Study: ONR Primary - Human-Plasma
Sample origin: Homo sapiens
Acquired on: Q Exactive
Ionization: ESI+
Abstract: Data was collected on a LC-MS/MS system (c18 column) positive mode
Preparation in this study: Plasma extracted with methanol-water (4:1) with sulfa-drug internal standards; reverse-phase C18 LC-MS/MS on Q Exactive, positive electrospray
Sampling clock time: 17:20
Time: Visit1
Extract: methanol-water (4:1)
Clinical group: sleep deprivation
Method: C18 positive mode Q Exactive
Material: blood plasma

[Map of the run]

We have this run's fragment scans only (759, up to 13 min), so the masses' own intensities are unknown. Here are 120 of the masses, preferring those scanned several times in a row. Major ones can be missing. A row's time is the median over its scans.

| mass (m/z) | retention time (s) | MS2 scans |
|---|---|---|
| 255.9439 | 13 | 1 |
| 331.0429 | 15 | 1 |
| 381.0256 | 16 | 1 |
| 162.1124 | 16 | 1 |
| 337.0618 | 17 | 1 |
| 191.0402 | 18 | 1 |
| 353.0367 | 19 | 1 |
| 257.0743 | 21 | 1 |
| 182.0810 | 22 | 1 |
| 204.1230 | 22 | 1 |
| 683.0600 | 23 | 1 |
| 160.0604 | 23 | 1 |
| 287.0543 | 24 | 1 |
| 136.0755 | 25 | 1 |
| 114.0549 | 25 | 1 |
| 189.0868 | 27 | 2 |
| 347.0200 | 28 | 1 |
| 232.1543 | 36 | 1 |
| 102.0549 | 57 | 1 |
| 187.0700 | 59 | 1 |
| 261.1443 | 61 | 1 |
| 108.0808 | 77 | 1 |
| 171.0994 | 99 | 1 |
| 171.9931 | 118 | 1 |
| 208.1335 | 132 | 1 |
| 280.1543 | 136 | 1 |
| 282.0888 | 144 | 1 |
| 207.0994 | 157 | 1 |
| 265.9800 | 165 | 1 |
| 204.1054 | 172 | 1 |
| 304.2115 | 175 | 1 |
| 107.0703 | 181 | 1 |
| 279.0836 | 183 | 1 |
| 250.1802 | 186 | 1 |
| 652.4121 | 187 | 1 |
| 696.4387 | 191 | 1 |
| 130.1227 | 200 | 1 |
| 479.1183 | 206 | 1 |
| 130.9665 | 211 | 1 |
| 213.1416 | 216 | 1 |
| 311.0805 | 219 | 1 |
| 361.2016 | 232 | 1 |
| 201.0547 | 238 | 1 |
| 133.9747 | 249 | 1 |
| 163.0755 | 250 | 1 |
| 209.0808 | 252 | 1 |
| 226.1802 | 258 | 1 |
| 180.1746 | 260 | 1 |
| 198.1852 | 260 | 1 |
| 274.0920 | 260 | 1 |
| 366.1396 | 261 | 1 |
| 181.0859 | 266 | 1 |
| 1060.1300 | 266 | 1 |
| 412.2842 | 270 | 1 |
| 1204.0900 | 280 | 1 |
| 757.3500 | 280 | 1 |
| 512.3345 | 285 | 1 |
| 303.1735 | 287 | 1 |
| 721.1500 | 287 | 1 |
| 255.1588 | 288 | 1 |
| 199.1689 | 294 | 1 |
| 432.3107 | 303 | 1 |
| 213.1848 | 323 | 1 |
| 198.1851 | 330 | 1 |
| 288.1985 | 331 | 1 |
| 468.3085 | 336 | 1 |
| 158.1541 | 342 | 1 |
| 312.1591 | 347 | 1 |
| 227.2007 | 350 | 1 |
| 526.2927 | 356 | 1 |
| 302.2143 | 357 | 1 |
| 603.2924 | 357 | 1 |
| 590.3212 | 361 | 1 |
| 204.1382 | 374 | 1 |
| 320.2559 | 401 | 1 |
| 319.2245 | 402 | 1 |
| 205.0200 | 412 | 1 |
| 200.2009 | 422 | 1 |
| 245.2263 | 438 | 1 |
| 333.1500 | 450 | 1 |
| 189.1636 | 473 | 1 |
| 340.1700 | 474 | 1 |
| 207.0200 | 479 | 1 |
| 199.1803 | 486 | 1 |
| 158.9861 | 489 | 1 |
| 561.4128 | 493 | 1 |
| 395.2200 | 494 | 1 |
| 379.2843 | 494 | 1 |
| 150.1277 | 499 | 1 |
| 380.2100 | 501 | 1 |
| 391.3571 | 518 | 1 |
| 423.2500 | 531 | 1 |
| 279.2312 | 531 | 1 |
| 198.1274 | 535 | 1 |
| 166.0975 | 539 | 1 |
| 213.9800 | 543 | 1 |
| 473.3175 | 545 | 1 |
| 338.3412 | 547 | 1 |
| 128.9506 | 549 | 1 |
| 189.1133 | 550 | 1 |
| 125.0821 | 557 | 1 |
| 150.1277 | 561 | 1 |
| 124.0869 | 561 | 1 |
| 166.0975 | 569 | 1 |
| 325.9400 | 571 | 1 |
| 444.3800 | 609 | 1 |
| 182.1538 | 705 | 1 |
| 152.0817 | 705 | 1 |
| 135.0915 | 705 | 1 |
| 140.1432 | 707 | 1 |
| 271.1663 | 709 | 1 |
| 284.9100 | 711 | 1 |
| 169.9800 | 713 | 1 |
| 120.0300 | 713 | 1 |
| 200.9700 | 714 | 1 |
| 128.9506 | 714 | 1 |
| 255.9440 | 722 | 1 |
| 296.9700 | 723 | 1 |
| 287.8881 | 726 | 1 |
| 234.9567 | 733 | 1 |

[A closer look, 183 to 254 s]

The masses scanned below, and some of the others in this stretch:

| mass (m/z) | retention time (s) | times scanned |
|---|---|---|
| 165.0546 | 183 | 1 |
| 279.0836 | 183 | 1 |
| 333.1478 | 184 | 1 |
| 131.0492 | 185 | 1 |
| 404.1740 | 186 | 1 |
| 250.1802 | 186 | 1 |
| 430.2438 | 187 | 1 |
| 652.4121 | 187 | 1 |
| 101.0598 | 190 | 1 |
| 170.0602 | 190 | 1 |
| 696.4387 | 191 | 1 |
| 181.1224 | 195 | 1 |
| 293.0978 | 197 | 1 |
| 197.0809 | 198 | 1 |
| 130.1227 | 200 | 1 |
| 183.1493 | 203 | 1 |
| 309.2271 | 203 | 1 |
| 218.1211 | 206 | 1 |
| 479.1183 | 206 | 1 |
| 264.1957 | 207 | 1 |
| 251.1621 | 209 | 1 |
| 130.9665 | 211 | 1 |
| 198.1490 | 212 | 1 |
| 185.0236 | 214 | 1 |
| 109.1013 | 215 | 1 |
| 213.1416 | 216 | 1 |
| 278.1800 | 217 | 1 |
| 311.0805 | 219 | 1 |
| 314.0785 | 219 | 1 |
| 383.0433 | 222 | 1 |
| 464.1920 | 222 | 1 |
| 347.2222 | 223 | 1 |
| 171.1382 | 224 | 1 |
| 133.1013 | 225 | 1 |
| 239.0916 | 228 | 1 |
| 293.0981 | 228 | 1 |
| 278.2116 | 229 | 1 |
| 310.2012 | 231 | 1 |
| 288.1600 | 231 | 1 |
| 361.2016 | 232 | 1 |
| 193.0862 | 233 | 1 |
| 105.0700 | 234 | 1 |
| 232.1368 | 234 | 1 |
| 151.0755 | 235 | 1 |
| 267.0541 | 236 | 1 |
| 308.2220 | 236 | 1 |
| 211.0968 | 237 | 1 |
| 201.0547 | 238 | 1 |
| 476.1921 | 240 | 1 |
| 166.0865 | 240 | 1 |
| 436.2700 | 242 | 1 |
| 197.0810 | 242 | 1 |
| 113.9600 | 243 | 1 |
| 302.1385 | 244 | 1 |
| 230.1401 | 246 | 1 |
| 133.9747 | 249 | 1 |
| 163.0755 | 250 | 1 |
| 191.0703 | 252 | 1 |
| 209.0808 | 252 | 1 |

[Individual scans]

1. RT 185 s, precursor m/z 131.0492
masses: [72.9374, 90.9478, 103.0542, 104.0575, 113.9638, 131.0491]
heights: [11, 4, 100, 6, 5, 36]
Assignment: The ion is C9H7O+. (p = 1.00).
Chance of each structure for C9H8O2 [M+H-H2O]+:
  Cinnamic acid, O=C(O)C=Cc1ccccc1, p=0.14
  something else, p=0.86
Peaks:
  m/z 103.0542 C8H7+ loss of CO
  m/z 131.0491 C9H7O+ (precursor)

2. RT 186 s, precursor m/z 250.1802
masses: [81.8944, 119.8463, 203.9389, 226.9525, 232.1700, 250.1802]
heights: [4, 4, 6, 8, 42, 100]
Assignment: The ion is C15H24NO2+. (p = 0.98).
Peaks:
  m/z 232.1700 C15H22NO+ loss of H2O
  m/z 250.1802 C15H24NO2+ (precursor)

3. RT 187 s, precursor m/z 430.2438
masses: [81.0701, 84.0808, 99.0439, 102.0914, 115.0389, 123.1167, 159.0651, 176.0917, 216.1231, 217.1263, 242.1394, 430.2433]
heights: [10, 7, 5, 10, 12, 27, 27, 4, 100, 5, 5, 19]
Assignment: The ion is C21H36NO8+. (p = 0.99). Class: Carboxylic acids and derivatives.
Peaks:
  m/z 81.0701 C6H9+
  m/z 84.0808 C5H10N+
  m/z 99.0439 C5H7O2+
  m/z 102.0914 C5H12NO+
  m/z 115.0389 C5H7O3+
  m/z 123.1167 C9H15+
  m/z 159.0651 C7H11O4+
  m/z 176.0917 C7H14NO4+
  m/z 216.1231 C10H18NO4+
  m/z 242.1394 C12H20NO4+
  m/z 430.2433 C21H36NO8+ (precursor)

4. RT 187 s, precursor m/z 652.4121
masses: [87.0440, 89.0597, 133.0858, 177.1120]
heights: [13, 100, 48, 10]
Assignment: Tentative: HO-PEG14-OH (C28H58O15, [M+NH4]+), OCCOCCOCCOCCOCCOCCOCCOCCOCCOCCOCCOCCOCCOCCO, or a close isomer.
Peaks:
  m/z 87.0440 C4H7O2+
  m/z 89.0597 C4H9O2+
  m/z 133.0858 C6H13O3+
  m/z 177.1120 C8H17O4+

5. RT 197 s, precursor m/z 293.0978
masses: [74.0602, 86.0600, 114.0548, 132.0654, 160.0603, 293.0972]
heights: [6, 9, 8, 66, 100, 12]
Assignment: [M+H]+, C10H16N2O8, C(C(=O)O)N(CCN(CC(=O)O)CC(=O)O)CC(=O)O, EDTA [level 2] Stereochemistry is not determined. Class: Organic acids and derivatives > Carboxylic acids and derivatives.
Peaks:
  m/z 74.0602 C3H8NO+
  m/z 86.0600 C4H8NO+
  m/z 114.0548 C5H8NO2+
  m/z 132.0654 C5H10NO3+
  m/z 160.0603 C6H10NO4+
  m/z 293.0972 C10H17N2O8+ (precursor)

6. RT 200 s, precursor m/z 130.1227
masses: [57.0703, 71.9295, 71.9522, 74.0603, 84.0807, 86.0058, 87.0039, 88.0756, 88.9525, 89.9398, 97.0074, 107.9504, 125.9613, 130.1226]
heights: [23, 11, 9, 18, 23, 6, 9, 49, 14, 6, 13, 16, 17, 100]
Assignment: Ion C7H16NO+, likely [M+H]+ of C7H15NO; structure open. (p = 0.94).
Chance of each structure for C7H15NO [M+H]+:
  Heptanamide, CCCCCCC(N)=O, p=0.31
  something else, p=0.69
Peaks:
  m/z 57.0703 C4H9+ loss of C3H7NO
  m/z 74.0603 C3H8NO+ loss of C4H8
  m/z 84.0807 C5H10N+ loss of C2H6O
  m/z 88.0756 C4H10NO+ loss of C3H6
  m/z 130.1226 C7H16NO+ (precursor)

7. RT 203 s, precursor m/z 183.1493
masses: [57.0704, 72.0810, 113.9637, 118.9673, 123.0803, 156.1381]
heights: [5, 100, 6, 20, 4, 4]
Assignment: The ion is C10H19N2O+. (p = 1.00).
Peaks:
  m/z 57.0704 C4H9+
  m/z 72.0810 C4H10N+
  m/z 123.0803 C8H11O+ loss of C2H8N2
  m/z 156.1381 C9H18NO+ loss of HCN

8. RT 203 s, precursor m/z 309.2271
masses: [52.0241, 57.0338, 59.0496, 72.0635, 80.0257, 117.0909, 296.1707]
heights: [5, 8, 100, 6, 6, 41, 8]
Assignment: Ion C15H33O6+, likely [M+H]+ of C15H32O6; structure open. (p = 0.98). Class: Organooxygen compounds.
Chance of each structure for C15H32O6 [M+H]+:
  PPG (5), CC(O)COC(C)COC(C)COC(C)COC(C)CO, p=0.28
  CC(O)COCC(C)OC(C)COCC(C)OC(C)CO, p=0.08
  CC(O)COC(C)COCC(C)OCC(C)OCC(C)O, p=0.04
  OCCCOCCCOCCCOCCCOCCCO, p=0.03
  something else, p=0.57
Peaks:
  m/z 57.0338 C3H5O+
  m/z 59.0496 C3H7O+
  m/z 117.0909 C6H13O2+

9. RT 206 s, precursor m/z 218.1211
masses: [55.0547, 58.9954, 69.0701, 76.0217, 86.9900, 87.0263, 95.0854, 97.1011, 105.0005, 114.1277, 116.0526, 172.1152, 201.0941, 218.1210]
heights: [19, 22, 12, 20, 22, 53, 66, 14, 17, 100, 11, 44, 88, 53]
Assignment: Ion C10H20NO2S+, likely [M+H]+ of C10H19NO2S; structure open. (p = 1.00).
Chance of each structure for C10H19NO2S [M+H]+:
  2-hexyl-1,3-thiazolidine-4-carboxylic acid, CCCCCCC1NC(C(=O)O)CS1, p=0.38
  something else, p=0.62
Peaks:
  m/z 55.0547 C4H7+
  m/z 58.9954 C2H3S+
  m/z 69.0701 C5H9+
  m/z 76.0217 C2H6NS+
  m/z 86.9900 C3H3OS+
  m/z 87.0263 C4H7S+
  m/z 95.0854 C7H11+
  m/z 97.1011 C7H13+
  m/z 105.0005 C3H5O2S+
  m/z 114.1277 C7H16N+
  m/z 116.0526 C5H10NS+
  m/z 172.1152 C9H18NS+ loss of CH2O2
  m/z 201.0941 C10H17O2S+ loss of NH3
  m/z 218.1210 C10H20NO2S+ (precursor)

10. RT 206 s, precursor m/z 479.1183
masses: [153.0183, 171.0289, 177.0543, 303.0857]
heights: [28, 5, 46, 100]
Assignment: The ion is C22H23O12+. (p = 1.00). Class: Flavonoids.
Peaks:
  m/z 153.0183 C7H5O4+
  m/z 171.0289 C7H7O5+
  m/z 177.0543 C10H9O3+
  m/z 303.0857 C16H15O6+

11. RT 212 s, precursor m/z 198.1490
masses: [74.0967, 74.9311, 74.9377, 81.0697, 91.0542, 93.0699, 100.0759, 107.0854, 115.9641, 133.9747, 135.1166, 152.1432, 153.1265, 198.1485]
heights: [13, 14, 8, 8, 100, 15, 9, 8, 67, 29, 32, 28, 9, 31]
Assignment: The ion is C11H20NO2+. (p = 0.96).
Peaks:
  m/z 74.0967 C4H12N+
  m/z 81.0697 C6H9+
  m/z 91.0542 C7H7+
  m/z 93.0699 C7H9+
  m/z 100.0759 C5H10NO+ loss of C6H10O
  m/z 107.0854 C8H11+ loss of C3H9NO2
  m/z 135.1166 C10H15+ loss of CH5NO2
  m/z 152.1432 C10H18N+ loss of CH2O2
  m/z 153.1265 C10H17O+ loss of CH3NO
  m/z 198.1485 C11H20NO2+ (precursor)

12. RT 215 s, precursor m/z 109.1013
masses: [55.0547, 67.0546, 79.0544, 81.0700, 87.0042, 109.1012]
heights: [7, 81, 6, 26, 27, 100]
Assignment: The ion is C8H13+. May be an in-source fragment. (p = 1.00).
Peaks:
  m/z 55.0547 C4H7+ loss of C4H6
  m/z 67.0546 C5H7+ loss of C3H6
  m/z 79.0544 C6H7+ loss of C2H6
  m/z 81.0700 C6H9+ loss of C2H4
  m/z 109.1012 C8H13+ (precursor)

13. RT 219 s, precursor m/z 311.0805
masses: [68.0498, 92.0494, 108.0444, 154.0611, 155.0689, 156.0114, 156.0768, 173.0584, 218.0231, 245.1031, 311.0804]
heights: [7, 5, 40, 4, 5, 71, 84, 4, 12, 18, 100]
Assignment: Level 2: Sulfadimethoxine | C12H14N4O4S | [M+H]+ | COc1cc(NS(=O)(=O)c2ccc(N)cc2)nc(OC)n1 Could also be Sulfadoxine (COc1ncnc(NS(=O)(=O)c2ccc(N)cc2)c1OC). Compound class: Benzenoids / Benzene and substituted derivatives.
Peaks:
  m/z 92.0494 C6H6N+
  m/z 108.0444 C6H6NO+
  m/z 154.0611 C6H8N3O2+
  m/z 156.0114 C6H6NO2S+
  m/z 156.0768 C6H10N3O2+
  m/z 218.0231 C6H8N3O4S+ loss of C6H7N
  m/z 245.1031 C12H13N4O2+ loss of H2O2S
  m/z 311.0804 C12H15N4O4S+ (precursor)

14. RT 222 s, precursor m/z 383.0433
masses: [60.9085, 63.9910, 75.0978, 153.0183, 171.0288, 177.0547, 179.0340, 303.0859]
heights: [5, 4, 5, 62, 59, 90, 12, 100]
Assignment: Ion C16H15O9S+, likely [M+H]+ of C16H14O9S; structure open. (p = 0.99).
Chance of each structure for C16H14O9S [M+H]+:
  hesperetin 3'-O-sulfate, COc1ccc(C2CC(=O)c3c(O)cc(O)cc3O2)cc1OS(=O)(=O)O, p=0.08
  Hesperetin 5-sulfate, COc1ccc(C2CC(=O)c3c(cc(O)cc3OS(=O)(=O)O)O2)cc1O, p=0.03
  COc1ccc(C=CC(=O)c2c(O)cc(O)cc2O)cc1OS(=O)(=O)O, p=0.03
  something else, p=0.86
Peaks:
  m/z 153.0183 C7H5O4+
  m/z 171.0288 C7H7O5+
  m/z 177.0547 C10H9O3+
  m/z 179.0340 C9H7O4+
  m/z 303.0859 C16H15O6+ loss of SO3

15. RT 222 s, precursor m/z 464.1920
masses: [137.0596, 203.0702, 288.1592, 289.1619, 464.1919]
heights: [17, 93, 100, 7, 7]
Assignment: Ion C23H30NO9+, likely [M+H]+ of C23H29NO9; structure open. (p = 0.99). Class: Organooxygen compounds.
Chance of each structure for C23H29NO9 [M+H]+:
  COc1cc(C=CC=CC(=O)N2CCCCC2)ccc1OC1OC(C(=O)O)C(O)C(O)C1O (in silico), p=0.21
  COc1ccc(C=CC=CC(=O)N2CCCCC2)cc1OC1OC(C(=O)O)C(O)C(O)C1O (in silico), p=0.03
  something else, p=0.76
Peaks:
  m/z 137.0596 C8H9O2+
  m/z 203.0702 C12H11O3+
  m/z 288.1592 C17H22NO3+
  m/z 464.1919 C23H30NO9+ (precursor)

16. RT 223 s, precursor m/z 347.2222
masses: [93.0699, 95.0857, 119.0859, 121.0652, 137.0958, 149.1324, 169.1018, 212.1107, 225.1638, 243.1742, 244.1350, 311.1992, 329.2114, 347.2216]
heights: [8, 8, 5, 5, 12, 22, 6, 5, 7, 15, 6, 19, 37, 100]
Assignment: The ion is C21H31O4+. (p = 1.00).
Peaks:
  m/z 93.0699 C7H9+
  m/z 95.0857 C7H11+
  m/z 119.0859 C9H11+
  m/z 121.0652 C8H9O+
  m/z 137.0958 C9H13O+
  m/z 149.1324 C11H17+
  m/z 169.1018 C13H13+
  m/z 225.1638 C17H21+
  m/z 243.1742 C17H23O+
  m/z 311.1992 C21H27O2+ loss of 2 H2O
  m/z 329.2114 C21H29O3+ loss of H2O
  m/z 347.2216 C21H31O4+ (precursor)

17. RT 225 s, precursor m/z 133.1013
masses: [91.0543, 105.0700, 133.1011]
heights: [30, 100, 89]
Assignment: The ion is C10H13+. (p = 1.00).
Peaks:
  m/z 91.0543 C7H7+ loss of C3H6
  m/z 105.0700 C8H9+ loss of C2H4
  m/z 133.1011 C10H13+ (precursor)

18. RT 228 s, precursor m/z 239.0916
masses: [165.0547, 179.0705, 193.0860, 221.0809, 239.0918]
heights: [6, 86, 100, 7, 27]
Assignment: Ion C12H15O5+, likely [M+H]+ of C12H14O5; structure open. (p = 0.97).
Chance of each structure for C12H14O5 [M+H]+:
  3-carboxy-4-methyl-5-propylene-2-furanpropanoic acid, CC=Cc1oc(CCC(=O)O)c(C(=O)O)c1C, p=0.18
  3,4-dimethyl-5-carboxyethyl-2-furanacrylic acid, Cc1c(C=CC(=O)O)oc(CCC(=O)O)c1C, p=0.04
  something else, p=0.78
Peaks:
  m/z 165.0547 C9H9O3+ loss of C3H6O2
  m/z 179.0705 C10H11O3+ loss of C2H4O2
  m/z 193.0860 C11H13O3+ loss of CH2O2
  m/z 221.0809 C12H13O4+ loss of H2O
  m/z 239.0918 C12H15O5+ (precursor)

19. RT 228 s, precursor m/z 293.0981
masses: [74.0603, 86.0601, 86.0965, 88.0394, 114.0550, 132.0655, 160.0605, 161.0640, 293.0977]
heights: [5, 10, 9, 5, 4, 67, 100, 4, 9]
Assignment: Neutral formula C10H16N2O8 ([M+H]+); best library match EDTA, SMILES O=C(O)CN(CCN(CC(=O)O)CC(=O)O)CC(=O)O.
Peaks:
  m/z 74.0603 C3H8NO+
  m/z 86.0601 C4H8NO+
  m/z 88.0394 C3H6NO2+
  m/z 114.0550 C5H8NO2+
  m/z 132.0655 C5H10NO3+
  m/z 160.0605 C6H10NO4+
  m/z 293.0977 C10H17N2O8+ (precursor)

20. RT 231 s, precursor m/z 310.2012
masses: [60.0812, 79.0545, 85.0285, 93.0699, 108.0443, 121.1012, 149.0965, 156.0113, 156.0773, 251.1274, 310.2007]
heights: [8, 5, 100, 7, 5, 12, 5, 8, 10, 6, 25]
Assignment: Lipid: CAR 10:3 (C17H27NO4, [M+H]+).
Peaks:
  m/z 60.0812 C3H10N+
  m/z 79.0545 C6H7+
  m/z 85.0285 C4H5O2+
  m/z 93.0699 C7H9+
  m/z 108.0443 C6H6NO+
  m/z 121.1012 C9H13+
  m/z 149.0965 C10H13O+
  m/z 251.1274 C14H19O4+ loss of C3H9N
  m/z 310.2007 C17H28NO4+ (precursor)

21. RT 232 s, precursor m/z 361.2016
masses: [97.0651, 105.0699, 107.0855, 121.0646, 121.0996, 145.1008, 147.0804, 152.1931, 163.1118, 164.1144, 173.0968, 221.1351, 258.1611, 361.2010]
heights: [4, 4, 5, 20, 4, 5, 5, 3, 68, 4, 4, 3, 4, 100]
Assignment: Formula C21H28O5, ion [M+H]+. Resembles Cortisone (CC12CCC(=O)C=C1CCC1C2C(=O)CC2(C)C1CCC2(O)C(=O)CO) but not peak for peak; possibly an isomer. Compound class: Lipids and lipid-like molecules > Steroids and steroid derivatives.
Peaks:
  m/z 97.0651 C6H9O+
  m/z 105.0699 C8H9+
  m/z 107.0855 C8H11+
  m/z 121.0646 C8H9O+
  m/z 145.1008 C11H13+
  m/z 163.1118 C11H15O+
  m/z 361.2010 C21H29O5+ (precursor)

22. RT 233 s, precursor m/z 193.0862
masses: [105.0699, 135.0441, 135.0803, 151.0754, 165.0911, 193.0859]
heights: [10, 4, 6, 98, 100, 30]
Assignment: The ion is C11H13O3+. (p = 1.00). Class: Phenylpropanoic acids.
Peaks:
  m/z 105.0699 C8H9+ loss of C3H4O3
  m/z 135.0441 C8H7O2+ loss of C3H6O
  m/z 135.0803 C9H11O+ loss of C2H2O2
  m/z 151.0754 C9H11O2+ loss of C2H2O
  m/z 165.0911 C10H13O2+ loss of CO
  m/z 193.0859 C11H13O3+ (precursor)

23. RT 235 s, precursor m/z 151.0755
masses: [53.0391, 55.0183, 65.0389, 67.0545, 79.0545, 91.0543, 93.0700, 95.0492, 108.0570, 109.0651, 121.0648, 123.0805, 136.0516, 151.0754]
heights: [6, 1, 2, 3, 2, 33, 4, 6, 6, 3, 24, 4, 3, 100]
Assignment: The ion is C9H11O2+. May be an in-source fragment. (p = 1.00).
Peaks:
  m/z 53.0391 C4H5+ loss of C5H6O2
  m/z 55.0183 C3H3O+ loss of C6H8O
  m/z 65.0389 C5H5+ loss of C4H6O2
  m/z 67.0545 C5H7+ loss of C4H4O2
  m/z 79.0545 C6H7+ loss of C3H4O2
  m/z 91.0543 C7H7+ loss of C2H4O2
  m/z 93.0700 C7H9+ loss of C2H2O2
  m/z 95.0492 C6H7O+ loss of C3H4O
  m/z 108.0570 C7H8O+•
  m/z 109.0651 C7H9O+ loss of C2H2O
  m/z 121.0648 C8H9O+ loss of CH2O
  m/z 123.0805 C8H11O+ loss of CO
  m/z 151.0754 C9H11O2+ (precursor)

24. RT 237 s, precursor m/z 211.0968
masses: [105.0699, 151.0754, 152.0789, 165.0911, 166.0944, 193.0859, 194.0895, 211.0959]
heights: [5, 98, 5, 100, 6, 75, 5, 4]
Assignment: Tentatively 3-(3,5-dimethoxyphenyl)propanoic acid, COc1cc(CCC(=O)O)cc(OC)c1 or a related isomer (C11H14O4, [M+H]+). (p = 0.51). Class: Phenylpropanoic acids.
Chance of each structure for C11H14O4 [M+H]+:
  3-(3,5-dimethoxyphenyl)propanoic acid, COc1cc(CCC(=O)O)cc(OC)c1, p=0.38
  something else, p=0.62
Peaks:
  m/z 105.0699 C8H9+
  m/z 151.0754 C9H11O2+ loss of C2H4O2
  m/z 165.0911 C10H13O2+ loss of CH2O2
  m/z 193.0859 C11H13O3+ loss of H2O
  m/z 211.0959 C11H15O4+ (precursor)

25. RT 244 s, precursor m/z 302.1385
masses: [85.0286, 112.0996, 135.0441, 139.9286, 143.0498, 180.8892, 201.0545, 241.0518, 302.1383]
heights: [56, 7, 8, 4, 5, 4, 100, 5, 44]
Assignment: The ion is C17H20NO4+. (p = 0.99).
Peaks:
  m/z 85.0286 C4H5O2+
  m/z 135.0441 C8H7O2+
  m/z 143.0498 C10H7O+
  m/z 201.0545 C12H9O3+
  m/z 302.1383 C17H20NO4+ (precursor)

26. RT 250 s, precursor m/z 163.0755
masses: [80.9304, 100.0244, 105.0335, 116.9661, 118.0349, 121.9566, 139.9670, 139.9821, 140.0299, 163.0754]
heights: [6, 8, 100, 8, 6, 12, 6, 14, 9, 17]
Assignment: The ion is C10H11O2+. (p = 0.94).
Peaks:
  m/z 105.0335 C7H5O+ loss of C3H6O
  m/z 163.0754 C10H11O2+ (precursor)

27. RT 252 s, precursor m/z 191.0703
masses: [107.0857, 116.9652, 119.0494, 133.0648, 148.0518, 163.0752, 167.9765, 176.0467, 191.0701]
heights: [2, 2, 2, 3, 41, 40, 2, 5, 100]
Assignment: The ion is C11H11O3+. (p = 1.00). Class: Cinnamic acids and derivatives.
Peaks:
  m/z 107.0857 C8H11+ loss of C3O3
  m/z 119.0494 C8H7O+ loss of C3H4O2
  m/z 133.0648 C9H9O+ loss of C2H2O2
  m/z 148.0518 C9H8O2+•
  m/z 163.0752 C10H11O2+ loss of CO
  m/z 176.0467 C10H8O3+•
  m/z 191.0701 C11H11O3+ (precursor)

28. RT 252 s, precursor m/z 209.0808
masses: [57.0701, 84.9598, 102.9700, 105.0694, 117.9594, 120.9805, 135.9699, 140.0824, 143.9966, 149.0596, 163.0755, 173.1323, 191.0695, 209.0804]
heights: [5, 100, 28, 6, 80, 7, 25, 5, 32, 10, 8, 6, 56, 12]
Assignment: Ion C11H13O4+, likely [M+H]+ of C11H12O4; structure open. Much of the strong signal is not assigned to this ion.

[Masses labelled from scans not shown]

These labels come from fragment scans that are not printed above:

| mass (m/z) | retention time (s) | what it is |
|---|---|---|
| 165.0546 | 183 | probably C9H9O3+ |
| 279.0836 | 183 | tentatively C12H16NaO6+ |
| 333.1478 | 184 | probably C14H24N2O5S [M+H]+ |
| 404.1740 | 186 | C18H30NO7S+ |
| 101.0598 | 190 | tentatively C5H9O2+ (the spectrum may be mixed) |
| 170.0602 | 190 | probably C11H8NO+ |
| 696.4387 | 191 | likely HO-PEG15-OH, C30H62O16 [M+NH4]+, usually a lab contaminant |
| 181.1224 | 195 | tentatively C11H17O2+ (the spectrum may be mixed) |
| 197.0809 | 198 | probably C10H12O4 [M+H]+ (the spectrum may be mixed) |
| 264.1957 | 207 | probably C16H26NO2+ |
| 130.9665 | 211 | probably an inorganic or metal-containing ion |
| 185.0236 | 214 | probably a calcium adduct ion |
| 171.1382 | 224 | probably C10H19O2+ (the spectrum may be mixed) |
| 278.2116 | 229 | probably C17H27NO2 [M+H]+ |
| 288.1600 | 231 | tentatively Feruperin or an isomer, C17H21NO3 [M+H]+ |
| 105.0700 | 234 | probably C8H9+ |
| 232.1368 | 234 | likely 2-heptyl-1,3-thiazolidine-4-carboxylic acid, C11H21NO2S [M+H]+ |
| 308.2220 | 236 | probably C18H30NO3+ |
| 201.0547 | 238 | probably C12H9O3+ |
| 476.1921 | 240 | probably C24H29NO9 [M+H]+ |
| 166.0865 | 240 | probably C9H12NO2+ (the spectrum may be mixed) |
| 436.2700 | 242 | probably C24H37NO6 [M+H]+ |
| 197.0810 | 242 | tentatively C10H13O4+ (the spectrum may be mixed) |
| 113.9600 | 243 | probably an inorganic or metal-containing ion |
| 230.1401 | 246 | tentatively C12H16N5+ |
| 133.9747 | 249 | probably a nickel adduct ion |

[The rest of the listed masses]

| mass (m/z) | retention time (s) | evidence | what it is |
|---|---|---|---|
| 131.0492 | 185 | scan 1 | C9H7O+ |
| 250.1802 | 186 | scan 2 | C15H24NO2+ |
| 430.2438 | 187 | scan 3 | C21H36NO8+ |
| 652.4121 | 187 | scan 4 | tentatively HO-PEG14-OH or an isomer, C28H58O15 [M+NH4]+, usually a lab contaminant |
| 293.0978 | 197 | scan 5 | putatively EDTA, C10H16N2O8 [M+H]+, usually a lab contaminant |
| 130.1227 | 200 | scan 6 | probably C7H15NO [M+H]+ |
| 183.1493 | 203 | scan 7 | C10H19N2O+ |
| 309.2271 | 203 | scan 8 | probably C15H32O6 [M+H]+ |
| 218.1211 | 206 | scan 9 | probably C10H19NO2S [M+H]+ |
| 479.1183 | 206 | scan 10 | C22H23O12+ |
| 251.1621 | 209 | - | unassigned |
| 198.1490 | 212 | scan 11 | C11H20NO2+ |
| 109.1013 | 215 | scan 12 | C8H13+ |
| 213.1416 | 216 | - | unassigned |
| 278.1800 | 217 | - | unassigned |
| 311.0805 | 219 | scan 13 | putatively Sulfadimethoxine or an isomer, C12H14N4O4S [M+H]+, often an added standard |
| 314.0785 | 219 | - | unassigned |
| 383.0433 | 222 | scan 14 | probably C16H14O9S [M+H]+ |
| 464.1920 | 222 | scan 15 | probably C23H29NO9 [M+H]+ |
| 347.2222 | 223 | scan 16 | C21H31O4+ |
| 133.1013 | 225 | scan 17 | C10H13+ |
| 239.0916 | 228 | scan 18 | probably C12H14O5 [M+H]+ |
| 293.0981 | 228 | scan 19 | putatively EDTA, C10H16N2O8 [M+H]+, usually a lab contaminant |
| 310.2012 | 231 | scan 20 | CAR 10:3, C17H27NO4 [M+H]+ |
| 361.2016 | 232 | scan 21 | tentatively Cortisone or an isomer, C21H28O5 [M+H]+ |
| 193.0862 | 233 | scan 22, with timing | probably [M+H-H2O]+ of the molecule that gives 211.0968 (tentatively 3-(3,5-dimethoxyphenyl)propanoic acid or an isomer) |
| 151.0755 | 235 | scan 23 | C9H11O2+ |
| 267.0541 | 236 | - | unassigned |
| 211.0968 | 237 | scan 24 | tentatively 3-(3,5-dimethoxyphenyl)propanoic acid or an isomer, C11H14O4 [M+H]+ |
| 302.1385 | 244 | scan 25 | C17H20NO4+ |
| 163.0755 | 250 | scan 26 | C10H11O2+ |
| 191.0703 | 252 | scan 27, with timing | probably [M+H-H2O]+ of the molecule that gives 209.0808 (C11H12O4) |
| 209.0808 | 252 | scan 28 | probably C11H12O4 [M+H]+ (the spectrum may be mixed) |

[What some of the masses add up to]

- At 237 s, 2 masses probably come from one molecule, tentatively 3-(3,5-dimethoxyphenyl)propanoic acid or an isomer (C11H14O4): 211.0968 [M+H]+ and 193.0862 [M+H-H2O]+.
- At 252 s, 2 masses probably come from one molecule, C11H12O4: 209.0808 [M+H]+ and 191.0703 [M+H-H2O]+.